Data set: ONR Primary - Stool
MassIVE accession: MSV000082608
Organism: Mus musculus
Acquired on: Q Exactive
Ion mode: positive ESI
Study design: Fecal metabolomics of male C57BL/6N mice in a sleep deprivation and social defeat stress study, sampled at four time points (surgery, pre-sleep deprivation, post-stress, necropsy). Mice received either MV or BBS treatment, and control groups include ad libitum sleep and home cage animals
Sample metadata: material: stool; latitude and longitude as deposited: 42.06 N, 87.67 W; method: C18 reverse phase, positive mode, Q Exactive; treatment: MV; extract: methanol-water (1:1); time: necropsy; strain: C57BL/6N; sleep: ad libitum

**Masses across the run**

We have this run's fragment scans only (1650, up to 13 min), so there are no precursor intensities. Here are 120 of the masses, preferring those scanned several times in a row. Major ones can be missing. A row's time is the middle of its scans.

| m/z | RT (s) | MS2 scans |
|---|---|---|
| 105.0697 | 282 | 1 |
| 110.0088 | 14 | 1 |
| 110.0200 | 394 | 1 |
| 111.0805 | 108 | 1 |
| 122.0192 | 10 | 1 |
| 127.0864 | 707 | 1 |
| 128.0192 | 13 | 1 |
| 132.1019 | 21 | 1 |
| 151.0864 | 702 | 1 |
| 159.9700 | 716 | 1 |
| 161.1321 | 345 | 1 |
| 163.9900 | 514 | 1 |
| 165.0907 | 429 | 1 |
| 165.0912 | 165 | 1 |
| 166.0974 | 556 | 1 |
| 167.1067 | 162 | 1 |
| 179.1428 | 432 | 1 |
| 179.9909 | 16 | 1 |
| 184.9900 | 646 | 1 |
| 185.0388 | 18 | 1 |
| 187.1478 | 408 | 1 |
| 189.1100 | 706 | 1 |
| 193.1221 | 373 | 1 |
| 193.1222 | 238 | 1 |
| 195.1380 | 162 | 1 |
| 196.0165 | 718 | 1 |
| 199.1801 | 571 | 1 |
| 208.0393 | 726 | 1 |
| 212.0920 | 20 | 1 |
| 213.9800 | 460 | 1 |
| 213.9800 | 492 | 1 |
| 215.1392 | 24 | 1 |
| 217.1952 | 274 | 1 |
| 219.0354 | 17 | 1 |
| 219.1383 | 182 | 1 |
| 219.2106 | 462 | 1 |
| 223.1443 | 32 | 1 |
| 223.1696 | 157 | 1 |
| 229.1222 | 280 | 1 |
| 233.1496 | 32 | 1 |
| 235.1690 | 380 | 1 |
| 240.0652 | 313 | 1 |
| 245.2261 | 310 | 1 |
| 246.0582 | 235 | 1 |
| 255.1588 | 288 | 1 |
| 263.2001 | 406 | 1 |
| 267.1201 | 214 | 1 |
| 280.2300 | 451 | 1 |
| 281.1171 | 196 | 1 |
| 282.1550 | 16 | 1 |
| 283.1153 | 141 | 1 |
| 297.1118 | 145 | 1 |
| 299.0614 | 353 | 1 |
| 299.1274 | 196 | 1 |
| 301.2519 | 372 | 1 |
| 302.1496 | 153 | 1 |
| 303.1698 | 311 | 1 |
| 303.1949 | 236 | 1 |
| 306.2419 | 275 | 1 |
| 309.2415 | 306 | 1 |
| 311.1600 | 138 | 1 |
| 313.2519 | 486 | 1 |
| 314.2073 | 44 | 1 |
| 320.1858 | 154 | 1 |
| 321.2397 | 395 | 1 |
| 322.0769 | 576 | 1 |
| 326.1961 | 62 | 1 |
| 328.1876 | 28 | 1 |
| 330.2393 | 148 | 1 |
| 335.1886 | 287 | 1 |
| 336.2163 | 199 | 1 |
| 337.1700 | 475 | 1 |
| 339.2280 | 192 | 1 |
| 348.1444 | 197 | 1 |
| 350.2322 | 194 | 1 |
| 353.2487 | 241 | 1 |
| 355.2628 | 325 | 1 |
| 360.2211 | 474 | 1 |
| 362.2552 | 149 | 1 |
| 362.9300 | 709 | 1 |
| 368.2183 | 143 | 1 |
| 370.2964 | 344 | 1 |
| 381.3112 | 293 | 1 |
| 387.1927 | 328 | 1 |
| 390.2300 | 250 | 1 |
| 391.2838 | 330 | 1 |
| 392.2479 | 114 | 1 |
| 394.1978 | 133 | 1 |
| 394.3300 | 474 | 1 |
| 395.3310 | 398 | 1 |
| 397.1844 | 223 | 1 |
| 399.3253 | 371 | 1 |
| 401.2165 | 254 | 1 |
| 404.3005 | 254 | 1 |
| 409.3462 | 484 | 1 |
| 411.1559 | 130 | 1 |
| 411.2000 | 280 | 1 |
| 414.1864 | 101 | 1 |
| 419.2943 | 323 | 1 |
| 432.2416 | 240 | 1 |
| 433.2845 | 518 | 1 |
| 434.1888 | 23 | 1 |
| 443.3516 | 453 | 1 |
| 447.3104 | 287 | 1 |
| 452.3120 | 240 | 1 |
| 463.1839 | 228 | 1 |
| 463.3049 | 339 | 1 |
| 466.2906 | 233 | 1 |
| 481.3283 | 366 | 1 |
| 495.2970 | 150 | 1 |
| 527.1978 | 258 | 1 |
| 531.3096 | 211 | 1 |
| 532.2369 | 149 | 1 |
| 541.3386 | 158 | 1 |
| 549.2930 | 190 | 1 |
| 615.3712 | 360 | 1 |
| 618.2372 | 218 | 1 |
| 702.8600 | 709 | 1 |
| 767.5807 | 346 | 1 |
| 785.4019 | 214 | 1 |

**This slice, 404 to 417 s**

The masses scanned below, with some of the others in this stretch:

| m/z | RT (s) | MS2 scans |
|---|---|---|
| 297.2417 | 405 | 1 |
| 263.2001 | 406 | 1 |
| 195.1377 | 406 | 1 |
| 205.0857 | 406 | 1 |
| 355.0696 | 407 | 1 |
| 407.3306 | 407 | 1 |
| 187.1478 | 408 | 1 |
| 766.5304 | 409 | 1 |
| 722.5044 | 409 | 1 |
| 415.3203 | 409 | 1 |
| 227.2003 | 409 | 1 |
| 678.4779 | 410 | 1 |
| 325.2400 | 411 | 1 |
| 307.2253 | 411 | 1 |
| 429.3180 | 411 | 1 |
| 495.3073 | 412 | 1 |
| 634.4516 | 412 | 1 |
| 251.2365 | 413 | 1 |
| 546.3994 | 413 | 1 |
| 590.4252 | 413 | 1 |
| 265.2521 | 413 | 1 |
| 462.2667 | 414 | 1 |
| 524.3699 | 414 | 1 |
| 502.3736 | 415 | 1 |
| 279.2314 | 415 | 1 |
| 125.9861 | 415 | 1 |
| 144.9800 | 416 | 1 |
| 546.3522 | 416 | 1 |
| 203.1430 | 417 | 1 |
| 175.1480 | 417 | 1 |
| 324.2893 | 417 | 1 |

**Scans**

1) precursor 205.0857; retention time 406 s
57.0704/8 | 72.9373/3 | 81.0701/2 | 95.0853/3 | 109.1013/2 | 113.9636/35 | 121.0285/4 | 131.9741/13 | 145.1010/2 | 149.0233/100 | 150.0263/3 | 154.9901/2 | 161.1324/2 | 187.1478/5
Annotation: [M+H-H2O]+ of C12H14O4, probably Monobutyl phthalate, CCCCOC(=O)c1ccccc1C(=O)O. Likely class: Benzene and substituted derivatives.
Structure candidates for C12H14O4 [M+H-H2O]+, most likely first: 0.74 Monobutyl phthalate, CCCCOC(=O)c1ccccc1C(=O)O; 0.26 none of these
Peaks: 57.0704 C4H9+ (C8H4O3 lost); 121.0285 C7H5O2+ (C5H8O lost); 149.0233 C8H5O3+ (C4H8 lost)

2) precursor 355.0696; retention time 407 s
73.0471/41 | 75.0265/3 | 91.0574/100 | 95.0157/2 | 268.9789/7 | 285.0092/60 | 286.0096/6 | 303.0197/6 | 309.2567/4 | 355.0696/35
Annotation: Reads as siloxane background ion.

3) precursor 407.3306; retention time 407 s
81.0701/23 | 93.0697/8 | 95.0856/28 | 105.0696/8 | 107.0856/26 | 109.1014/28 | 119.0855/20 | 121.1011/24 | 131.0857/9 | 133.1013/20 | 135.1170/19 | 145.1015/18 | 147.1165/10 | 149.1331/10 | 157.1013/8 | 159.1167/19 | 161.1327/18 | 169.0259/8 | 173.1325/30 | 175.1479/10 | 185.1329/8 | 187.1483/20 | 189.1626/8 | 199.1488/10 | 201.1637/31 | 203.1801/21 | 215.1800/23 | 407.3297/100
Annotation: Composition C29H43O+; not identified further.
Peaks: 81.0701 C6H9+; 93.0697 C7H9+; 95.0856 C7H11+; 105.0696 C8H9+; 107.0856 C8H11+; 109.1014 C8H13+; 119.0855 C9H11+; 121.1011 C9H13+; 131.0857 C10H11+; 133.1013 C10H13+; 135.1170 C10H15+; 145.1015 C11H13+; 147.1165 C11H15+; 149.1331 C11H17+; 157.1013 C12H13+; 159.1167 C12H15+; 161.1327 C12H17+; 173.1325 C13H17+; 175.1479 C13H19+; 185.1329 C14H17+; 187.1483 C14H19+; 199.1488 C15H19+; 201.1637 C15H21+; 203.1801 C15H23+; 215.1800 C16H23+ (C13H20O lost); 407.3297 C29H43O+ precursor

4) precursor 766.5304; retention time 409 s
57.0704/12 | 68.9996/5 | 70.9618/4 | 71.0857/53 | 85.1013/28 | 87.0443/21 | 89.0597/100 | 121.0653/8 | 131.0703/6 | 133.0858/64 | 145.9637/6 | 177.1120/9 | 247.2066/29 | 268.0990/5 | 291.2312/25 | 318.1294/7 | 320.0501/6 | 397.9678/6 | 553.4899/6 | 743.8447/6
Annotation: [M+NH4]+ of C39H72O13; a weak lead is CCCCCCCCCc1ccc(OCCOCCOCCOCCOCCOCCOCCOCCOCCOCCOCCOCCO)cc1 or something close to it. Likely class: Phenol ethers.
Structure candidates for C39H72O13 [M+NH4]+, most likely first: 0.34 CCCCCCCCCc1ccc(OCCOCCOCCOCCOCCOCCOCCOCCOCCOCCOCCOCCO)cc1; 0.10 CCCCCCC(C)(C)c1ccc(OCCOCCOCCOCCOCCOCCOCCOCCOCCOCCOCCOCCO)cc1; 0.06 CCC(C)CCC(CC)c1ccc(OCCOCCOCCOCCOCCOCCOCCOCCOCCOCCOCCOCCO)cc1; 0.03 CCCCC(CCCC)c1ccc(OCCOCCOCCOCCOCCOCCOCCOCCOCCOCCOCCOCCO)cc1; 0.47 none of these
Peaks: 57.0704 C4H9+; 71.0857 C5H11+; 85.1013 C6H13+; 87.0443 C4H7O2+; 89.0597 C4H9O2+; 121.0653 C8H9O+; 131.0703 C6H11O3+; 133.0858 C6H13O3+; 177.1120 C8H17O4+; 247.2066 C17H27O+; 291.2312 C19H31O2+

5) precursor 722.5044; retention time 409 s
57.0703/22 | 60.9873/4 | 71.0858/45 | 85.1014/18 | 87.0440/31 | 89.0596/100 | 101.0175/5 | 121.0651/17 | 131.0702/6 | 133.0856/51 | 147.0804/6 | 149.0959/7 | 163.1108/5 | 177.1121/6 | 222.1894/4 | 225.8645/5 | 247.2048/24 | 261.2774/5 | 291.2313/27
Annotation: [M+NH4]+ of C37H68O12; a weak lead is CCCCCCCCCc1ccc(OCCOCCOCCOCCOCCOCCOCCOCCOCCOCCOCCO)cc1 or something close to it. Likely class: Phenol ethers.
Structure candidates for C37H68O12 [M+NH4]+, most likely first: 0.37 CCCCCCCCCc1ccc(OCCOCCOCCOCCOCCOCCOCCOCCOCCOCCOCCO)cc1; 0.11 CCCCCCC(C)(C)c1ccc(OCCOCCOCCOCCOCCOCCOCCOCCOCCOCCOCCO)cc1; 0.06 CCC(C)CCC(CC)c1ccc(OCCOCCOCCOCCOCCOCCOCCOCCOCCOCCOCCO)cc1; 0.46 none of these
Peaks: 57.0703 C4H9+; 71.0858 C5H11+; 85.1014 C6H13+; 87.0440 C4H7O2+; 89.0596 C4H9O2+; 121.0651 C8H9O+; 131.0702 C6H11O3+; 133.0856 C6H13O3+; 147.0804 C10H11O+; 149.0959 C10H13O+; 163.1108 C11H15O+; 177.1121 C8H17O4+; 247.2048 C17H27O+; 291.2313 C19H31O2+

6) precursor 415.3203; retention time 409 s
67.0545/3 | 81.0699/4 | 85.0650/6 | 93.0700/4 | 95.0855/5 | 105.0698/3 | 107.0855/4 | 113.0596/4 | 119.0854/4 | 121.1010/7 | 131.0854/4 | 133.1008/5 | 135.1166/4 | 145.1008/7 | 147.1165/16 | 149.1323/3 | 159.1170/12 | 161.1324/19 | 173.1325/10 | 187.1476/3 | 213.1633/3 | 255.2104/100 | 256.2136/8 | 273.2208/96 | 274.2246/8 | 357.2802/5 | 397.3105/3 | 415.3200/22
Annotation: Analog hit: Tigogenin | CC1CCC2(OC1)OC1CC3C4CCC5CC(O)CCC5(C)C4CCC3(C)C1C2C | [M+H]+ | delta -2.0157 | -H2. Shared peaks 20, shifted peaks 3. Ion C27H43O3+, neutral C27H42O3. Probably two fewer hydrogens (one more ring or double bond); the site is not known. The formula is firmer than the structure.
Peaks: 67.0545 C5H7+; 81.0699 C6H9+; 93.0700 C7H9+; 95.0855 C7H11+; 105.0698 C8H9+; 107.0855 C8H11+; 119.0854 C9H11+; 121.1010 C9H13+; 131.0854 C10H11+; 133.1008 C10H13+; 135.1166 C10H15+; 145.1008 C11H13+; 147.1165 C11H15+; 149.1323 C11H17+; 159.1170 C12H15+; 161.1324 C12H17+; 173.1325 C13H17+; 187.1476 C14H19+; 213.1633 C16H21+; 255.2104 C19H27+ (C8H16O3 lost); 273.2208 C19H29O+ (C8H14O2 lost); 415.3200 C27H43O3+ precursor

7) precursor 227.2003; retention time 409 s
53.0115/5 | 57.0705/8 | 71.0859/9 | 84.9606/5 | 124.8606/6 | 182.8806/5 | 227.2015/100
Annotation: Best ion formula, uncertain: C14H27O2+.

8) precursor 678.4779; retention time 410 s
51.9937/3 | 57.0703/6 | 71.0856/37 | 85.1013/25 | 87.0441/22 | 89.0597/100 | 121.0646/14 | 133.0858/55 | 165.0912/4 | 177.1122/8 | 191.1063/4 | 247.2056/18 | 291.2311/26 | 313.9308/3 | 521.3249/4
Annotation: C35H68NO11+; most likely C35H64O11 as [M+NH4]+. No structure assigned. Likely class: Phenol ethers.
Structure candidates for C35H64O11 [M+NH4]+, most likely first: 0.29 CCCCCCCCCc1ccc(OCCOCCOCCOCCOCCOCCOCCOCCOCCOCCO)cc1; 0.14 CCCCCCC(C)(C)c1ccc(OCCOCCOCCOCCOCCOCCOCCOCCOCCOCCO)cc1; 0.06 CC(C)C(C)CC(C)(C)c1ccc(OCCOCCOCCOCCOCCOCCOCCOCCOCCOCCO)cc1; 0.03 CC(C)CCCCCCc1ccc(OCCOCCOCCOCCOCCOCCOCCOCCOCCOCCO)cc1; 0.48 none of these
Peaks: 57.0703 C4H9+; 71.0856 C5H11+; 85.1013 C6H13+; 87.0441 C4H7O2+; 89.0597 C4H9O2+; 121.0646 C8H9O+; 133.0858 C6H13O3+; 165.0912 C10H13O2+; 177.1122 C8H17O4+; 191.1063 C12H15O2+; 247.2056 C17H27O+; 291.2311 C19H31O2+

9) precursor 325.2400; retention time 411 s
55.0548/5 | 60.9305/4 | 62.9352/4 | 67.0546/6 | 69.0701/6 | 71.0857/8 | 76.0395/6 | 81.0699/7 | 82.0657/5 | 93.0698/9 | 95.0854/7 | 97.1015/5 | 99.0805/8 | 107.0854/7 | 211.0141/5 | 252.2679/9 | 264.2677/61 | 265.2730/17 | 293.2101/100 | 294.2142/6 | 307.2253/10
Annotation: Small ions: 107.0854 C8H11+, 99.0805 C6H11O+, 97.1015 C7H13+, 95.0854 C7H11+, 93.0698 C7H9+, 82.0657 C5H8N+, 81.0699 C6H9+, 76.0395 C2H6NO2+, 71.0857 C5H11+, 69.0701 C5H9+, 67.0546 C5H7+.

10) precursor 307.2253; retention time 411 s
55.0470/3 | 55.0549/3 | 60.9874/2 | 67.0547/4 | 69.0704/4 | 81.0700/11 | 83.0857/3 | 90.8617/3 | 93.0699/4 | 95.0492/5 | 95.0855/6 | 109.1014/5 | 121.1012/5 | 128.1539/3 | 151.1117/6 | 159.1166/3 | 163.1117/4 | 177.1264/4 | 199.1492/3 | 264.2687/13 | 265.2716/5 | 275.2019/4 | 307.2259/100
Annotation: Best ion formula, uncertain: C19H31O3+.
Structure candidates for C19H30O3 [M+H]+, most likely first: 0.11 Oxandrolone, CC12COC(=O)CC1CCC1C2CCC2(C)C1CCC2(C)O; 0.08 CC1(O)CCCC2(C)C1CCC13CC(CCC12)C(C(=O)O)C3; 0.81 none of these
Peaks: 55.0549 C4H7+; 67.0547 C5H7+; 69.0704 C5H9+; 81.0700 C6H9+; 83.0857 C6H11+; 93.0699 C7H9+; 95.0492 C6H7O+; 95.0855 C7H11+; 109.1014 C8H13+ (C11H18O3 lost); 121.1012 C9H13+ (C10H18O3 lost); 151.1117 C10H15O+ (C9H16O2 lost); 159.1166 C12H15+ (C7H16O3 lost); 163.1117 C11H15O+ (C8H16O2 lost); 307.2259 C19H31O3+ precursor

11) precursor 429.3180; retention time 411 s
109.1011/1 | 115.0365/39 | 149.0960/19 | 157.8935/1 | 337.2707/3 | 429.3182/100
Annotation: C22H46NaO6+; most likely C22H46O6 as [M+Na]+. No structure assigned.
Peaks: 115.0365 C3H8NaO3+; 149.0960 C10H13O+; 337.2707 C19H38NaO3+ (C3H8O3 lost); 429.3182 C22H46NaO6+ precursor

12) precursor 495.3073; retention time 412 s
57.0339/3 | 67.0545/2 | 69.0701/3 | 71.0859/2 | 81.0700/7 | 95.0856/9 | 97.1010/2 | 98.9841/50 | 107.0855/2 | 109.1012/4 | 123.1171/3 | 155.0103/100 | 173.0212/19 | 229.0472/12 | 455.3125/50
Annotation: Tentatively the lipid LPG O-18:2 (C24H47O8P, [M+H]+).
Peaks: 81.0700 C6H9+; 95.0856 C7H11+; 98.9841 H4O4P+; 109.1012 C8H13+; 155.0103 C3H8O5P+; 173.0212 C3H10O6P+; 229.0472 C6H14O7P+

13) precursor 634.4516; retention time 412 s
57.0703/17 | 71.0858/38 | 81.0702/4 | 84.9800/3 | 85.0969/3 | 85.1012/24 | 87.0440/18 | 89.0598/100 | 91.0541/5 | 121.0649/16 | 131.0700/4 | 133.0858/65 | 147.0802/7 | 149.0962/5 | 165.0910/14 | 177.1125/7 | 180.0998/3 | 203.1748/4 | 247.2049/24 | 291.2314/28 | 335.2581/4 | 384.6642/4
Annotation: [M+NH4]+, C33H60O10, c1(CCCCCCCCC)ccc(OCCOCCOCCOCCOCCOCCOCCOCCOCCO)cc1, Nonoxynol-9 [level 2]. Class: Phenol ethers.
Peaks: 57.0703 C4H9+; 71.0858 C5H11+; 85.1012 C6H13+; 87.0440 C4H7O2+; 89.0598 C4H9O2+; 91.0541 C7H7+ benzyl/tropylium; 121.0649 C8H9O+; 131.0700 C6H11O3+; 133.0858 C6H13O3+; 147.0802 C10H11O+; 149.0962 C10H13O+; 165.0910 C10H13O2+; 177.1125 C8H17O4+; 247.2049 C17H27O+; 291.2314 C19H31O2+; 335.2581 C21H35O3+

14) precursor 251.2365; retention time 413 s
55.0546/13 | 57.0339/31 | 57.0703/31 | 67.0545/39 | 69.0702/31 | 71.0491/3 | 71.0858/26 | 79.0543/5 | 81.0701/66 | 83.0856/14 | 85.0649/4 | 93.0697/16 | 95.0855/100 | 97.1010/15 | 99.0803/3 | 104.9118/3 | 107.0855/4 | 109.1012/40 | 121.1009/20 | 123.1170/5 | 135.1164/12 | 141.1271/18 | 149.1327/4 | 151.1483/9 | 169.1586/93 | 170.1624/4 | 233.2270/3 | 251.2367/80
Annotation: Composition C17H31O+; not identified further. Likely class: Organooxygen compounds.
Peaks: 55.0546 C4H7+ (C13H24O lost); 57.0339 C3H5O+ (C14H26 lost); 57.0703 C4H9+ (C13H22O lost); 67.0545 C5H7+ (C12H24O lost); 69.0702 C5H9+ (C12H22O lost); 71.0858 C5H11+ (C12H20O lost); 79.0543 C6H7+ (C11H24O lost); 81.0701 C6H9+ (C11H22O lost); 83.0856 C6H11+ (C11H20O lost); 85.0649 C5H9O+ (C12H22 lost); 93.0697 C7H9+ (C10H22O lost); 95.0855 C7H11+ (C10H20O lost); 97.1010 C7H13+ (C10H18O lost); 109.1012 C8H13+ (C9H18O lost); 121.1009 C9H13+ (C8H18O lost); 123.1170 C9H15+ (C8H16O lost); 135.1164 C10H15+ (C7H16O lost); 141.1271 C9H17O+ (C8H14 lost); 149.1327 C11H17+ (C6H14O lost); 151.1483 C11H19+ (C6H12O lost); 169.1586 C11H21O+ (C6H10 lost); 251.2367 C17H31O+ precursor

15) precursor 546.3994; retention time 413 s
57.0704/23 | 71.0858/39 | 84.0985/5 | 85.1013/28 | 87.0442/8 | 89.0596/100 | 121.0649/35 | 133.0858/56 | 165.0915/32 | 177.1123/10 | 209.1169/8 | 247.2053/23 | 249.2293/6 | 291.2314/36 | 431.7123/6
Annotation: C29H56NO8+; most likely C29H52O8 as [M+NH4]+. No structure assigned. Likely class: Phenol ethers.
Structure candidates for C29H52O8 [M+NH4]+, most likely first: 0.49 CCCCCCCCCc1ccc(OCCOCCOCCOCCOCCOCCOCCO)cc1; 0.06 CCCCCCC(C)(C)c1ccc(OCCOCCOCCOCCOCCOCCOCCO)cc1; 0.05 CCC(C)CCC(CC)c1ccc(OCCOCCOCCOCCOCCOCCOCCO)cc1; 0.03 CC(C)CCCCCCc1ccc(OCCOCCOCCOCCOCCOCCOCCO)cc1; 0.37 none of these
Peaks: 57.0704 C4H9+; 71.0858 C5H11+; 85.1013 C6H13+; 87.0442 C4H7O2+; 121.0649 C8H9O+; 165.0915 C10H13O2+; 209.1169 C12H17O3+; 247.2053 C17H27O+; 291.2314 C19H31O2+

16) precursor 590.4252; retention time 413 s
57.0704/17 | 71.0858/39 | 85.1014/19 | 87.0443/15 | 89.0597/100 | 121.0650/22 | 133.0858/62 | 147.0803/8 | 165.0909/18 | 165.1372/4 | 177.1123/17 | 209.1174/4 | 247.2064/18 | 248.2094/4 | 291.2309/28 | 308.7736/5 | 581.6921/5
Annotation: C31H60NO9+; most likely C31H56O9 as [M+NH4]+. No structure assigned. Likely class: Phenol ethers.
Structure candidates for C31H56O9 [M+NH4]+, most likely first: 0.42 CCCCCCCCCc1ccc(OCCOCCOCCOCCOCCOCCOCCOCCO)cc1; 0.07 CCCCCCC(C)(C)c1ccc(OCCOCCOCCOCCOCCOCCOCCOCCO)cc1; 0.03 CCC(C)CCC(CC)c1ccc(OCCOCCOCCOCCOCCOCCOCCOCCO)cc1; 0.48 none of these
Peaks: 57.0704 C4H9+; 71.0858 C5H11+; 85.1014 C6H13+; 87.0443 C4H7O2+; 121.0650 C8H9O+; 147.0803 C10H11O+; 165.0909 C10H13O2+; 209.1174 C12H17O3+; 247.2064 C17H27O+; 291.2309 C19H31O2+

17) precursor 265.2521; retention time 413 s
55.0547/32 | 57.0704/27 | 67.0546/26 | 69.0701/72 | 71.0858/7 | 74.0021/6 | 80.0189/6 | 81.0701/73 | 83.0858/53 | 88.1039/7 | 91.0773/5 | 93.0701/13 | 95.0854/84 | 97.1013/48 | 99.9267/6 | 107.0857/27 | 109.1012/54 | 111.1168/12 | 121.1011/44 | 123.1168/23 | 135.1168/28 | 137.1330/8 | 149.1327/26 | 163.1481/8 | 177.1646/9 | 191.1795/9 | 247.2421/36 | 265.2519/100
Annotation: FA 18:1, C18H34O2, [M+H-H2O]+ (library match). Compound class: fatty acid.
Peaks: 55.0547 C4H7+; 57.0704 C4H9+; 67.0546 C5H7+ (C13H26O lost); 69.0701 C5H9+ (C13H24O lost); 71.0858 C5H11+ (C13H22O lost); 81.0701 C6H9+ (C12H24O lost); 83.0858 C6H11+ (C12H22O lost); 93.0701 C7H9+ (C11H24O lost); 95.0854 C7H11+ (C11H22O lost); 97.1013 C7H13+ (C11H20O lost); 107.0857 C8H11+ (C10H22O lost); 109.1012 C8H13+ (C10H20O lost); 111.1168 C8H15+ (C10H18O lost); 121.1011 C9H13+ (C9H20O lost); 123.1168 C9H15+ (C9H18O lost); 135.1168 C10H15+ (C8H18O lost); 137.1330 C10H17+ (C8H16O lost); 149.1327 C11H17+ (C7H16O lost); 163.1481 C12H19+ (C6H14O lost); 177.1646 C13H21+ (C5H12O lost); 191.1795 C14H23+ (C4H10O lost); 247.2421 C18H31+ (H2O lost); 265.2519 C18H33O+ precursor

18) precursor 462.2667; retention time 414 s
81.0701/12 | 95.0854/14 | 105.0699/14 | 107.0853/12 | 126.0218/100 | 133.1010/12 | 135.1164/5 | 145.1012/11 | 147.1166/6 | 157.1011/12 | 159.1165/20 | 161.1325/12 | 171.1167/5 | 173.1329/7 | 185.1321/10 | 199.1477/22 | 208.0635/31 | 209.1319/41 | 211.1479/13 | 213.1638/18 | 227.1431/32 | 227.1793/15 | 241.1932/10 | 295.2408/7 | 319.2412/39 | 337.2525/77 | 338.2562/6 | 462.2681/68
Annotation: Best ion formula, uncertain: C26H40NO4S+.
Peaks: 81.0701 C6H9+; 95.0854 C7H11+; 105.0699 C8H9+; 107.0853 C8H11+; 126.0218 C2H8NO3S+; 133.1010 C10H13+; 135.1164 C10H15+; 145.1012 C11H13+; 147.1166 C11H15+; 157.1011 C12H13+; 159.1165 C12H15+; 161.1325 C12H17+; 171.1167 C13H15+; 173.1329 C13H17+; 185.1321 C14H17+; 199.1477 C15H19+; 208.0635 C7H14NO4S+; 209.1319 C16H17+; 211.1479 C16H19+; 213.1638 C16H21+; 227.1431 C16H19O+; 227.1793 C17H23+; 295.2408 C22H31+ (C4H9NO4S lost); 319.2412 C24H31+; 337.2525 C24H33O+ (C2H7NO3S lost); 462.2681 C26H40NO4S+ precursor

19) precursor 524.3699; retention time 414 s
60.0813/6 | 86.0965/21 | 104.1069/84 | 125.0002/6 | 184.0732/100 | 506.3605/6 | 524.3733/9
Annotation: Fragments are those of a lysophosphatidylcholine. Mass fits LPC 18:0, C26H54NO7P, as [M+H]+.
Peaks: 60.0813 C3H10N+; 86.0965 C5H12N+; 104.1069 C5H14NO+; 125.0002 C2H6O4P+; 184.0732 C5H15NO4P+; 506.3605 C26H53NO6P+ (H2O lost); 524.3733 C26H55NO7P+ precursor

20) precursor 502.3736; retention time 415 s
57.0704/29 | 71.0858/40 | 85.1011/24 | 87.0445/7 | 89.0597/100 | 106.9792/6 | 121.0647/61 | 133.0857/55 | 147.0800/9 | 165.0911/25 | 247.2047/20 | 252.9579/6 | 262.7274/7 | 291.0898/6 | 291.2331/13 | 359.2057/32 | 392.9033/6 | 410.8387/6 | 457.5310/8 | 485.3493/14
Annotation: Composition C27H52NO7+; not identified further. Likely class: Benzene and substituted derivatives.
Peaks: 57.0704 C4H9+; 71.0858 C5H11+; 85.1011 C6H13+; 87.0445 C4H7O2+; 121.0647 C8H9O+; 147.0800 C10H11O+; 165.0911 C10H13O2+; 247.2047 C17H27O+; 359.2057 C18H31O7+ (C9H21N lost); 485.3493 C27H49O7+ (NH3 lost)

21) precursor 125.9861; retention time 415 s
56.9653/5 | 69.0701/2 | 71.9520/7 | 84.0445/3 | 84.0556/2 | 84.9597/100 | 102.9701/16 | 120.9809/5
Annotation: Probably not a sample metabolite as such: calcium adduct ion, CaC3H4NO2+.

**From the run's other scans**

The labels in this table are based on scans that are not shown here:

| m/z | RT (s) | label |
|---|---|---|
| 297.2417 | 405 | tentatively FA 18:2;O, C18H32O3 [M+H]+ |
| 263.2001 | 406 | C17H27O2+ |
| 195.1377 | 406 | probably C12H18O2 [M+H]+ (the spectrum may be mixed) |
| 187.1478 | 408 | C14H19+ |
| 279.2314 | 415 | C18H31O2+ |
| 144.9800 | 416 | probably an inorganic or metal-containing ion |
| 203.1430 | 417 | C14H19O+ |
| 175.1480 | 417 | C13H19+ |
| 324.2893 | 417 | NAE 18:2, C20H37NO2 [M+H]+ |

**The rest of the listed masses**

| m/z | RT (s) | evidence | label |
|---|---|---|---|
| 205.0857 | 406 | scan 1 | likely Monobutyl phthalate, C12H14O4 [M+H-H2O]+, usually a lab contaminant |
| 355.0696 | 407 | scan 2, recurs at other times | probably a siloxane background ion (perhaps background, or a peak's tail) |
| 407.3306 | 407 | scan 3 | C29H43O+ |
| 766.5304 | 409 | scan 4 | tentatively CCCCCCCCCc1ccc(OCCOCCOCCOCCOCCOCCOCCOCCOCCOCCOCCOCCO)cc1 or an isomer, C39H72O13 [M+NH4]+, usually a lab contaminant |
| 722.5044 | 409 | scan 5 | tentatively CCCCCCCCCc1ccc(OCCOCCOCCOCCOCCOCCOCCOCCOCCOCCOCCO)cc1 or an isomer, C37H68O12 [M+NH4]+, usually a lab contaminant |
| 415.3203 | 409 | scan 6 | probably C27H42O3 [M+H]+ |
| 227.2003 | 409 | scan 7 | tentatively C14H27O2+ |
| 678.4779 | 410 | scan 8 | probably C35H64O11 [M+NH4]+, in a PEG-type series, so probably a contaminant |
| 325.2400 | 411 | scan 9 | unknown |
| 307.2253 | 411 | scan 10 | tentatively C19H31O3+ |
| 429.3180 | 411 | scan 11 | probably C22H46O6 [M+Na]+ |
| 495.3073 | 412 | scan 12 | tentatively LPG O-18:2, C24H47O8P [M+H]+ |
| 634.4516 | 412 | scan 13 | putatively Nonoxynol-9, C33H60O10 [M+NH4]+, usually a lab contaminant |
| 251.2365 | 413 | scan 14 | C17H31O+ |
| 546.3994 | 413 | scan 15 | probably C29H52O8 [M+NH4]+, in a PEG-type series, so probably a contaminant |
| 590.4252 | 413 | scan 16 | probably C31H56O9 [M+NH4]+, in a PEG-type series, so probably a contaminant |
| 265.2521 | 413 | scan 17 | putatively FA 18:1, C18H34O2 [M+H-H2O]+ |
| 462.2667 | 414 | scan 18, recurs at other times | tentatively C26H40NO4S+ (perhaps background, or a peak's tail) |
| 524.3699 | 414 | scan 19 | LPC 18:0, C26H54NO7P [M+H]+ |
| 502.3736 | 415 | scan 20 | C27H52NO7+, in a PEG-type series, so probably a contaminant |
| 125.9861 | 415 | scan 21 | probably a calcium adduct ion |
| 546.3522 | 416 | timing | probably [M+Na]+ of the molecule that gives 524.3699 (LPC 18:0) |

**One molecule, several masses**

- At 414 s, 2 masses probably come from one molecule, LPC 18:0 (C26H54NO7P): 524.3699 [M+H]+ and 546.3522 [M+Na]+.